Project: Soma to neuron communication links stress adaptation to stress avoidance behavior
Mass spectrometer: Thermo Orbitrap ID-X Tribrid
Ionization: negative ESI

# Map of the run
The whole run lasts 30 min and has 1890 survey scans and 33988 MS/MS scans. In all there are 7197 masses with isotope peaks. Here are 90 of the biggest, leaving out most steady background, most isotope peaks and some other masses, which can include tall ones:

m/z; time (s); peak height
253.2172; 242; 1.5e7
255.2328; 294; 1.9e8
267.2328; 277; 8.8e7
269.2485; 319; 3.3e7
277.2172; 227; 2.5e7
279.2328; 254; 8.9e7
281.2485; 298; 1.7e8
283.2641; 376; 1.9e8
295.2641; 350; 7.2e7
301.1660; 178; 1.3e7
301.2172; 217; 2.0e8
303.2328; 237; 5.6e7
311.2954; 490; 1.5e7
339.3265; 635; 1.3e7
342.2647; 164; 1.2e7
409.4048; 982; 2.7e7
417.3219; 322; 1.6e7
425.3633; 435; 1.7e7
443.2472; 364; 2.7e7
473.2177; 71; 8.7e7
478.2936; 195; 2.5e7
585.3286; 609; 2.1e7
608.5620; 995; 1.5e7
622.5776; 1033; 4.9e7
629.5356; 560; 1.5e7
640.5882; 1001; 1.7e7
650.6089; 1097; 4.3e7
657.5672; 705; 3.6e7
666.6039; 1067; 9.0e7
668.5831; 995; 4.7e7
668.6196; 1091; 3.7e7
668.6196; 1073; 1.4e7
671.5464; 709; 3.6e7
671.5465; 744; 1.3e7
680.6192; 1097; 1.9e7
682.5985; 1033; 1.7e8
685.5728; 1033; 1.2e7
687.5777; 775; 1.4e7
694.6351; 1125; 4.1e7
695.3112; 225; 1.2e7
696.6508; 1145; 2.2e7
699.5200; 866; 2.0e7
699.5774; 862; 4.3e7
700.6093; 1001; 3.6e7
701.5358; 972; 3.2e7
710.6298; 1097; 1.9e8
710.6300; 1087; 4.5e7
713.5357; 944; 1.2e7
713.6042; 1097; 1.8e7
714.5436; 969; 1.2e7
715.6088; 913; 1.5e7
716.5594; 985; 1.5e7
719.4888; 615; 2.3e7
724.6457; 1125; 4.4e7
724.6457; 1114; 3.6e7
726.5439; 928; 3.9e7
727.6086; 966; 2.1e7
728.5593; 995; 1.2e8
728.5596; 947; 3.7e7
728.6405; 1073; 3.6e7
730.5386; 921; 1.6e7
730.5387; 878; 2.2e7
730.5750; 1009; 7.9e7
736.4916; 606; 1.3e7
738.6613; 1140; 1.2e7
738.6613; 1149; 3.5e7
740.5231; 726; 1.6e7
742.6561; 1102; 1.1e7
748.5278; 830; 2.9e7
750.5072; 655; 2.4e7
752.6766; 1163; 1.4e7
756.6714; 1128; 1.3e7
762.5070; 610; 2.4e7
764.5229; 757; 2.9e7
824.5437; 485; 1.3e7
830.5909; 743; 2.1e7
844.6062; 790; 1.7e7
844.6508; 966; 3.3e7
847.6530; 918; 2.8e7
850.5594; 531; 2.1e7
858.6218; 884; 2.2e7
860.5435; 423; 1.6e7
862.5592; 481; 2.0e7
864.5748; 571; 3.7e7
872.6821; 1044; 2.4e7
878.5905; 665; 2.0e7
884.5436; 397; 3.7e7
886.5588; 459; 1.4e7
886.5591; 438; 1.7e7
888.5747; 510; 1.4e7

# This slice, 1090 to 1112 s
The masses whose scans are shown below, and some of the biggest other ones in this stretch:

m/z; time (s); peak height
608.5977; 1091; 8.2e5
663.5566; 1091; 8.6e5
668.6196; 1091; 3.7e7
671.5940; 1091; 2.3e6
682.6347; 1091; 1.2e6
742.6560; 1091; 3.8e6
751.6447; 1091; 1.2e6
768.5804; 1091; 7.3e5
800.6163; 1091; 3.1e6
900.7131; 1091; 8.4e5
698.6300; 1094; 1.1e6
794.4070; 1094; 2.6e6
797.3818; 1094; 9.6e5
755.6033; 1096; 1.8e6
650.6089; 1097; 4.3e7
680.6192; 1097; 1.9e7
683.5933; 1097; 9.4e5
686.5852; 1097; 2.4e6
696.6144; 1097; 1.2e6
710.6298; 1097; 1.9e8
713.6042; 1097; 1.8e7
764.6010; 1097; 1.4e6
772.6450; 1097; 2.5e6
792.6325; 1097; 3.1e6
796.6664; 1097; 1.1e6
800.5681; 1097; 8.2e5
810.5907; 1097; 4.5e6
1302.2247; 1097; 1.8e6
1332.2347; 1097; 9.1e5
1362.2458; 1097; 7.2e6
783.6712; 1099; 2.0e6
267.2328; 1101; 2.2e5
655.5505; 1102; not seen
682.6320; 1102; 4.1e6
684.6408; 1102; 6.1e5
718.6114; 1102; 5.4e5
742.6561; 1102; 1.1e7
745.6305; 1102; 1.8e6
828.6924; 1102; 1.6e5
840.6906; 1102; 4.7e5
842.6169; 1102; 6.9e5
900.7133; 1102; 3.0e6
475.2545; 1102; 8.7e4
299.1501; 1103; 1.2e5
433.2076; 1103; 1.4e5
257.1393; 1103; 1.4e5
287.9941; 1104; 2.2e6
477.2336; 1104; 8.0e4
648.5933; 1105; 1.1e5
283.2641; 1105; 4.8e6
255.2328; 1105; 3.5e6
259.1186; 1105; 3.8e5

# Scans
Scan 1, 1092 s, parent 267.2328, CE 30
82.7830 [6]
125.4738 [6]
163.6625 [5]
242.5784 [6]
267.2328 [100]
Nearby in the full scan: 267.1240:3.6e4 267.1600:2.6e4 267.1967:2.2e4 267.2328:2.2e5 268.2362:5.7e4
Ion formula probably C17H31O2-. A better scan would help confirm this.

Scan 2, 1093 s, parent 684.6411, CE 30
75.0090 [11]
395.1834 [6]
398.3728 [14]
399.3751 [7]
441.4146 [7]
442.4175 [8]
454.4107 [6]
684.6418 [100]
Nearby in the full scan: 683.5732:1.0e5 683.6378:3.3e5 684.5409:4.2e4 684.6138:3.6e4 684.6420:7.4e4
Ion formula probably C42H84NO5-. The selected precursor is its M+2 isotope peak. The spectrum may be mixed.

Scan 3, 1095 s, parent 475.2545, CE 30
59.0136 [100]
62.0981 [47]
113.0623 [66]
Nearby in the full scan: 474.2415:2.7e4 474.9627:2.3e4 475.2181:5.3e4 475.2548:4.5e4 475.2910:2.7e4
Ion formula probably C23H39O10-. The spectrum may be mixed.

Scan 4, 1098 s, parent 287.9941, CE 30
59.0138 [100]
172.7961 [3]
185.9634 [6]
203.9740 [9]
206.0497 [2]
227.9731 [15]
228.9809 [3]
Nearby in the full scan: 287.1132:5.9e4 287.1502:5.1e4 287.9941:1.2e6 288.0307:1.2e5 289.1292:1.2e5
Losses from the precursor: C2H4O2 to 227.9731. Candidate ion formulas, none certain: C10H8Cl2N3O3-, score 0.24.

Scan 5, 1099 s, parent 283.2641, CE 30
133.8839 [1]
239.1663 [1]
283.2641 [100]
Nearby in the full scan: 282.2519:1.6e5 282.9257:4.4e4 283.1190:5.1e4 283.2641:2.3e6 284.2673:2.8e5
Ion formula probably C18H35O2-. A better scan would help confirm this.

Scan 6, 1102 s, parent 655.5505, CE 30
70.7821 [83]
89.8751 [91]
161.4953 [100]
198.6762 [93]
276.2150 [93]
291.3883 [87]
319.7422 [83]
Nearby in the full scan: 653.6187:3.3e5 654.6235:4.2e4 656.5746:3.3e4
Ion formula probably C39H75O7-. Some main peaks are unassigned, so the spectrum may be mixed.

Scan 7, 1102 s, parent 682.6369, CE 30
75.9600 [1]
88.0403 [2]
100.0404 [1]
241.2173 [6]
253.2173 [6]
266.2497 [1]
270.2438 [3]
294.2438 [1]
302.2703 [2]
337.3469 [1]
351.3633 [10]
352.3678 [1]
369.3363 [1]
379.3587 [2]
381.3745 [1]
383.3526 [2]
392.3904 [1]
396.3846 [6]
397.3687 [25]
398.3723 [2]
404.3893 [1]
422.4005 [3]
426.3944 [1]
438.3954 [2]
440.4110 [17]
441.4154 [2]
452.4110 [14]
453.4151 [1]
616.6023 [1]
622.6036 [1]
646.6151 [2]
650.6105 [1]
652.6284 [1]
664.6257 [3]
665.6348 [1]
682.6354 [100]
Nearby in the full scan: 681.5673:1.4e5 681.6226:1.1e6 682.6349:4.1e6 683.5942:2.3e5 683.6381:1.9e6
Ion formula C42H84NO5-; adduct and structure open.
Peak formulas, by exact mass:
  682.6354: precursor
  664.6257: C42H82NO4- (H2O lost)
  650.6105: C41H80NO4- (CH4O lost)
  646.6151: C42H80NO3- (2 H2O lost)
  452.4110: C28H54NO3-
  440.4110: C27H54NO3-
  438.3954: C27H52NO3-
  422.4005: C27H52NO2-
  397.3687: C25H49O3-
  396.3846: C25H50NO2-
  383.3526: C24H47O3-
  379.3587: C25H47O2-
  351.3633: C24H47O-
  302.2703: C17H36NO3-
  270.2438: C16H32NO2-
  253.2173: C16H29O2-
  241.2173: C15H29O2-
  88.0403: C3H6NO2-

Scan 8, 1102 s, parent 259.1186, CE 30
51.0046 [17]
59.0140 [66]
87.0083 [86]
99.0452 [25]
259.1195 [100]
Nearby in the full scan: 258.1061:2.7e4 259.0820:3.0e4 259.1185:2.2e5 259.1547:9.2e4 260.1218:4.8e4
Likely formula C11H18O4 ([M+HCOO]-, ion C12H19O6-).
Peak formulas, by exact mass:
  259.1195: precursor
  99.0452: C5H7O2- (C7H12O4 lost)
  87.0083: C3H3O3- (C9H16O3 lost)
  59.0140: C2H3O2-

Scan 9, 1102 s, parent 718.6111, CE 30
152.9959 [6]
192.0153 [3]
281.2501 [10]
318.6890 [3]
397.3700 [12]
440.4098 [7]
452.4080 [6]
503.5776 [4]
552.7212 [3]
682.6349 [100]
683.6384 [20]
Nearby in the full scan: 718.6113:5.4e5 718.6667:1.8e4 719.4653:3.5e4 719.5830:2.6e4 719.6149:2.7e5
Comes out with scan 7, and the two masses fit one molecule, C42H85NO5, as [M-H]- there and [M+Cl]- here. [M+Cl]- of Cer 42:0;O4, C42H85NO5.
Peak formulas, by exact mass:
  682.6349: C42H84NO5- (HCl lost)
  440.4098: C27H54NO3-
  152.9959: C4H6ClO4-

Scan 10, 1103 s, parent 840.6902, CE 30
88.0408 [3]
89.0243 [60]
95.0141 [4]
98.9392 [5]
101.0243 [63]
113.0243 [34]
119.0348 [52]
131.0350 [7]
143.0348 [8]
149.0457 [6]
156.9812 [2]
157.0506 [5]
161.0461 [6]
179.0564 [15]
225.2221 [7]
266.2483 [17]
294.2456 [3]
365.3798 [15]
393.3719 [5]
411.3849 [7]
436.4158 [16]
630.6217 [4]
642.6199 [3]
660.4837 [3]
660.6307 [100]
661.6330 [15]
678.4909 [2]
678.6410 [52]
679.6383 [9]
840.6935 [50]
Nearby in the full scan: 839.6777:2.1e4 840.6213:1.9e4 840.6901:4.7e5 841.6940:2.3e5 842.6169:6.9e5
Likely formula C49H95NO9 ([M-H]-, ion C49H94NO9-).
Peak formulas, by exact mass:
  840.6935: precursor
  679.6383: C47H83O2-
  678.6410: C43H84NO4- (C6H10O5 lost)
  660.6307: C43H82NO3- (C6H12O6 lost)
  436.4158: C28H54NO2-
  411.3849: C26H51O3-
  365.3798: C25H49O-
  266.2483: C17H32NO-
  225.2221: C15H29O-
  179.0564: C6H11O6-
  161.0461: C6H9O5-
  157.0506: C7H9O4-
  149.0457: C5H9O5-
  143.0348: C6H7O4-
  131.0350: C5H7O4-
  119.0348: C4H7O4-
  113.0243: C5H5O3-
  101.0243: C4H5O3-
  89.0243: C3H5O3-

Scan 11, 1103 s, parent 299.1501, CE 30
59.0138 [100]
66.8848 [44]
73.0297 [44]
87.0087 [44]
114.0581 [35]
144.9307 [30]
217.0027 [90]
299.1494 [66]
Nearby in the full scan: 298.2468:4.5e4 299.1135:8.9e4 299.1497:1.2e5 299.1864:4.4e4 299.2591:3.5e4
Ion formula probably C15H23O6-. Another ion of the same compound would help confirm this. The spectrum may be mixed.

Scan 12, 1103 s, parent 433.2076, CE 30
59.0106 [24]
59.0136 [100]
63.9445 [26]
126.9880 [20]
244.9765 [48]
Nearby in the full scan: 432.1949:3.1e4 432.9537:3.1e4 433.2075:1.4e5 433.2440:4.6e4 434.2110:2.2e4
Ion formula probably C20H33O10-. A better scan would help confirm this.
Peak formulas, by exact mass:
  59.0136: C2H3O2-

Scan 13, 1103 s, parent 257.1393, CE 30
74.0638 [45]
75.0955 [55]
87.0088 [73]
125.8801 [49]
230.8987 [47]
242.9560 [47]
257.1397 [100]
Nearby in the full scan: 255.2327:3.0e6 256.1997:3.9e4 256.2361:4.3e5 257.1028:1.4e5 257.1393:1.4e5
Ion formula C13H21O5-; adduct and structure open. A better scan would help confirm this. The spectrum may be mixed.

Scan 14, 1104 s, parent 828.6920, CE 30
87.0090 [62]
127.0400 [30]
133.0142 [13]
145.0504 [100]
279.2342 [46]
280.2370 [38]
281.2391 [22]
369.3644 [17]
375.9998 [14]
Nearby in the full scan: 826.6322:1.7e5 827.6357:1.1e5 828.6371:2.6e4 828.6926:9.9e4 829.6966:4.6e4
No confident match or formula.

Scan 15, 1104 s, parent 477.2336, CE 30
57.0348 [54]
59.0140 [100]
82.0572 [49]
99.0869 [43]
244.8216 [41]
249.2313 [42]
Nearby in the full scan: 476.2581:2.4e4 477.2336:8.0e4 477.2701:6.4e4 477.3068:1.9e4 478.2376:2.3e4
Ion formula probably C22H37O11-. The spectrum may be mixed.

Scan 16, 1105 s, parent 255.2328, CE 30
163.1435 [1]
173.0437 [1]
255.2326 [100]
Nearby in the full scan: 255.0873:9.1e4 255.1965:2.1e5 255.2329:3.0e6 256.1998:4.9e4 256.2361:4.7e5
Ion formula probably C16H31O2-. A better scan would help confirm this.

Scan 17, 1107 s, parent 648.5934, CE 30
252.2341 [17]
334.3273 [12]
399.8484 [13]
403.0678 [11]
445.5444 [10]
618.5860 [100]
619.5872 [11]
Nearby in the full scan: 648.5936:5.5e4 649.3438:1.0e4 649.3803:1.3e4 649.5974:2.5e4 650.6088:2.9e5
Ion formula probably C41H78NO4-. Another ion of the same compound would help confirm this.

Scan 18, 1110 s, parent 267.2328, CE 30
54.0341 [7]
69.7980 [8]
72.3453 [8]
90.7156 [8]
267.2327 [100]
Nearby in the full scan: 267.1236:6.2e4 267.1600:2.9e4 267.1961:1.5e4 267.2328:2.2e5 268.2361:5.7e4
Ion formula C17H31O2-; adduct and structure open. Possibly formed in the source.

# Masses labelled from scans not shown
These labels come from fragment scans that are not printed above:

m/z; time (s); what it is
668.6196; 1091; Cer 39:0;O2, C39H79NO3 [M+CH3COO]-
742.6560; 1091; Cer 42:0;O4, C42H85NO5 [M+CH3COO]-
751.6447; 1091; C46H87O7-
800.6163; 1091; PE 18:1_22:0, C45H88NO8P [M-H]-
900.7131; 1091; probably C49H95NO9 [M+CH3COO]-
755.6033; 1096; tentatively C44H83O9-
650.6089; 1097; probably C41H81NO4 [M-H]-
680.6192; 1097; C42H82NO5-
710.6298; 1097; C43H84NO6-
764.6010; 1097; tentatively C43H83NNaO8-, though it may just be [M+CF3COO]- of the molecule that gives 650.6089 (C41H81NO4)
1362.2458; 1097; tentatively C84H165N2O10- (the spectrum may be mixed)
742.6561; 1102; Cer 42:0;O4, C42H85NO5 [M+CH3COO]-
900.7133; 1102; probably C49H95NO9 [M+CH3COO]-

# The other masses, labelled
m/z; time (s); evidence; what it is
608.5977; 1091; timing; probably [M-H]- of the molecule that gives 668.6196 (Cer 39:0;O2)
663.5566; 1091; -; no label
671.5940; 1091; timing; probably [M+NO3]- of the molecule that gives 668.6196 (Cer 39:0;O2)
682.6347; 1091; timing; probably [M-H]- of the molecule that gives 742.6560 (Cer 42:0;O4)
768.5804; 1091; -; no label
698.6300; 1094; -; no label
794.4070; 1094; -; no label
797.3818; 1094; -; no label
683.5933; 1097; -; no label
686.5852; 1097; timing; probably [M+Cl]- of the molecule that gives 650.6089 (C41H81NO4)
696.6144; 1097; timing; probably [M+HCOO]- of the molecule that gives 650.6089 (C41H81NO4)
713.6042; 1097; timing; probably [M+NO3]- of the molecule that gives 650.6089 (C41H81NO4)
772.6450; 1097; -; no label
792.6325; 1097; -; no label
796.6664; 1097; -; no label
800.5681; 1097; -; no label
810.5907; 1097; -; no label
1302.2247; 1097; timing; probably [2M-H]- of the molecule that gives 650.6089 (C41H81NO4)
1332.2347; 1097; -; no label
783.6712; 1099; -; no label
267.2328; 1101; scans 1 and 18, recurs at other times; tentatively C17H31O2- (perhaps background, or a peak's tail)
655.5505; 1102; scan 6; tentatively C39H75O7- (the spectrum may be mixed) (not in the survey scan, so doubtful)
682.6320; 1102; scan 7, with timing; probably [M-H]- of the molecule that gives 718.6114 (Cer 42:0;O4)
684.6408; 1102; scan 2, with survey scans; probably an isotope peak of 682.6320
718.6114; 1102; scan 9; Cer 42:0;O4, C42H85NO5 [M+Cl]-
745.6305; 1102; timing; probably [M+NO3]- of the molecule that gives 718.6114 (Cer 42:0;O4)
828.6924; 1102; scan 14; no label
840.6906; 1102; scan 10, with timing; probably [M-H]- of the molecule that gives 900.7133 (C49H95NO9)
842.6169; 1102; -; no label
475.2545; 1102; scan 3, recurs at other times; tentatively C23H39O10- (the spectrum may be mixed) (perhaps background, or a peak's tail)
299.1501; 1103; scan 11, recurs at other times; tentatively C15H23O6- (the spectrum may be mixed) (perhaps background, or a peak's tail)
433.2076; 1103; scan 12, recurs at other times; tentatively C20H33O10- (perhaps background, or a peak's tail)
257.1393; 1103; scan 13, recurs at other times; probably C13H21O5- (the spectrum may be mixed) (perhaps background, or a peak's tail)
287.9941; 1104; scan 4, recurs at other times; no label (perhaps background, or a peak's tail)
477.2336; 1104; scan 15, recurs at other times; tentatively C22H37O11- (the spectrum may be mixed) (perhaps background, or a peak's tail)
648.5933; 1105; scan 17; tentatively C41H78NO4-
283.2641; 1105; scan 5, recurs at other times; tentatively C18H35O2- (perhaps background, or a peak's tail)
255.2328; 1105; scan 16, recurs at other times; tentatively C16H31O2- (perhaps background, or a peak's tail)
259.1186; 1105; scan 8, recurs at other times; probably C11H18O4 [M+HCOO]- (perhaps background, or a peak's tail)

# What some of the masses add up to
- At 1091 s, 3 masses probably come from one molecule, Cer 39:0;O2 (C39H79NO3): 668.6196 [M+CH3COO]-, 608.5977 [M-H]- and 671.5940 [M+NO3]-.
- At 1091 s, 2 masses probably come from one molecule, Cer 42:0;O4 (C42H85NO5): 742.6560 [M+CH3COO]- and 682.6347 [M-H]-.
- At 1097 s, 5 masses probably come from one molecule, C41H81NO4: 650.6089 [M-H]-, 696.6144 [M+HCOO]-, 686.5852 [M+Cl]-, 713.6042 [M+NO3]- and 1302.2247 [2M-H]-.
- At 1102 s, 3 masses probably come from one molecule, Cer 42:0;O4 (C42H85NO5): 718.6114 [M+Cl]-, 682.6320 [M-H]- and 745.6305 [M+NO3]-.
- At 1102 s, 2 masses probably come from one molecule, C49H95NO9: 900.7133 [M+CH3COO]- and 840.6906 [M-H]-.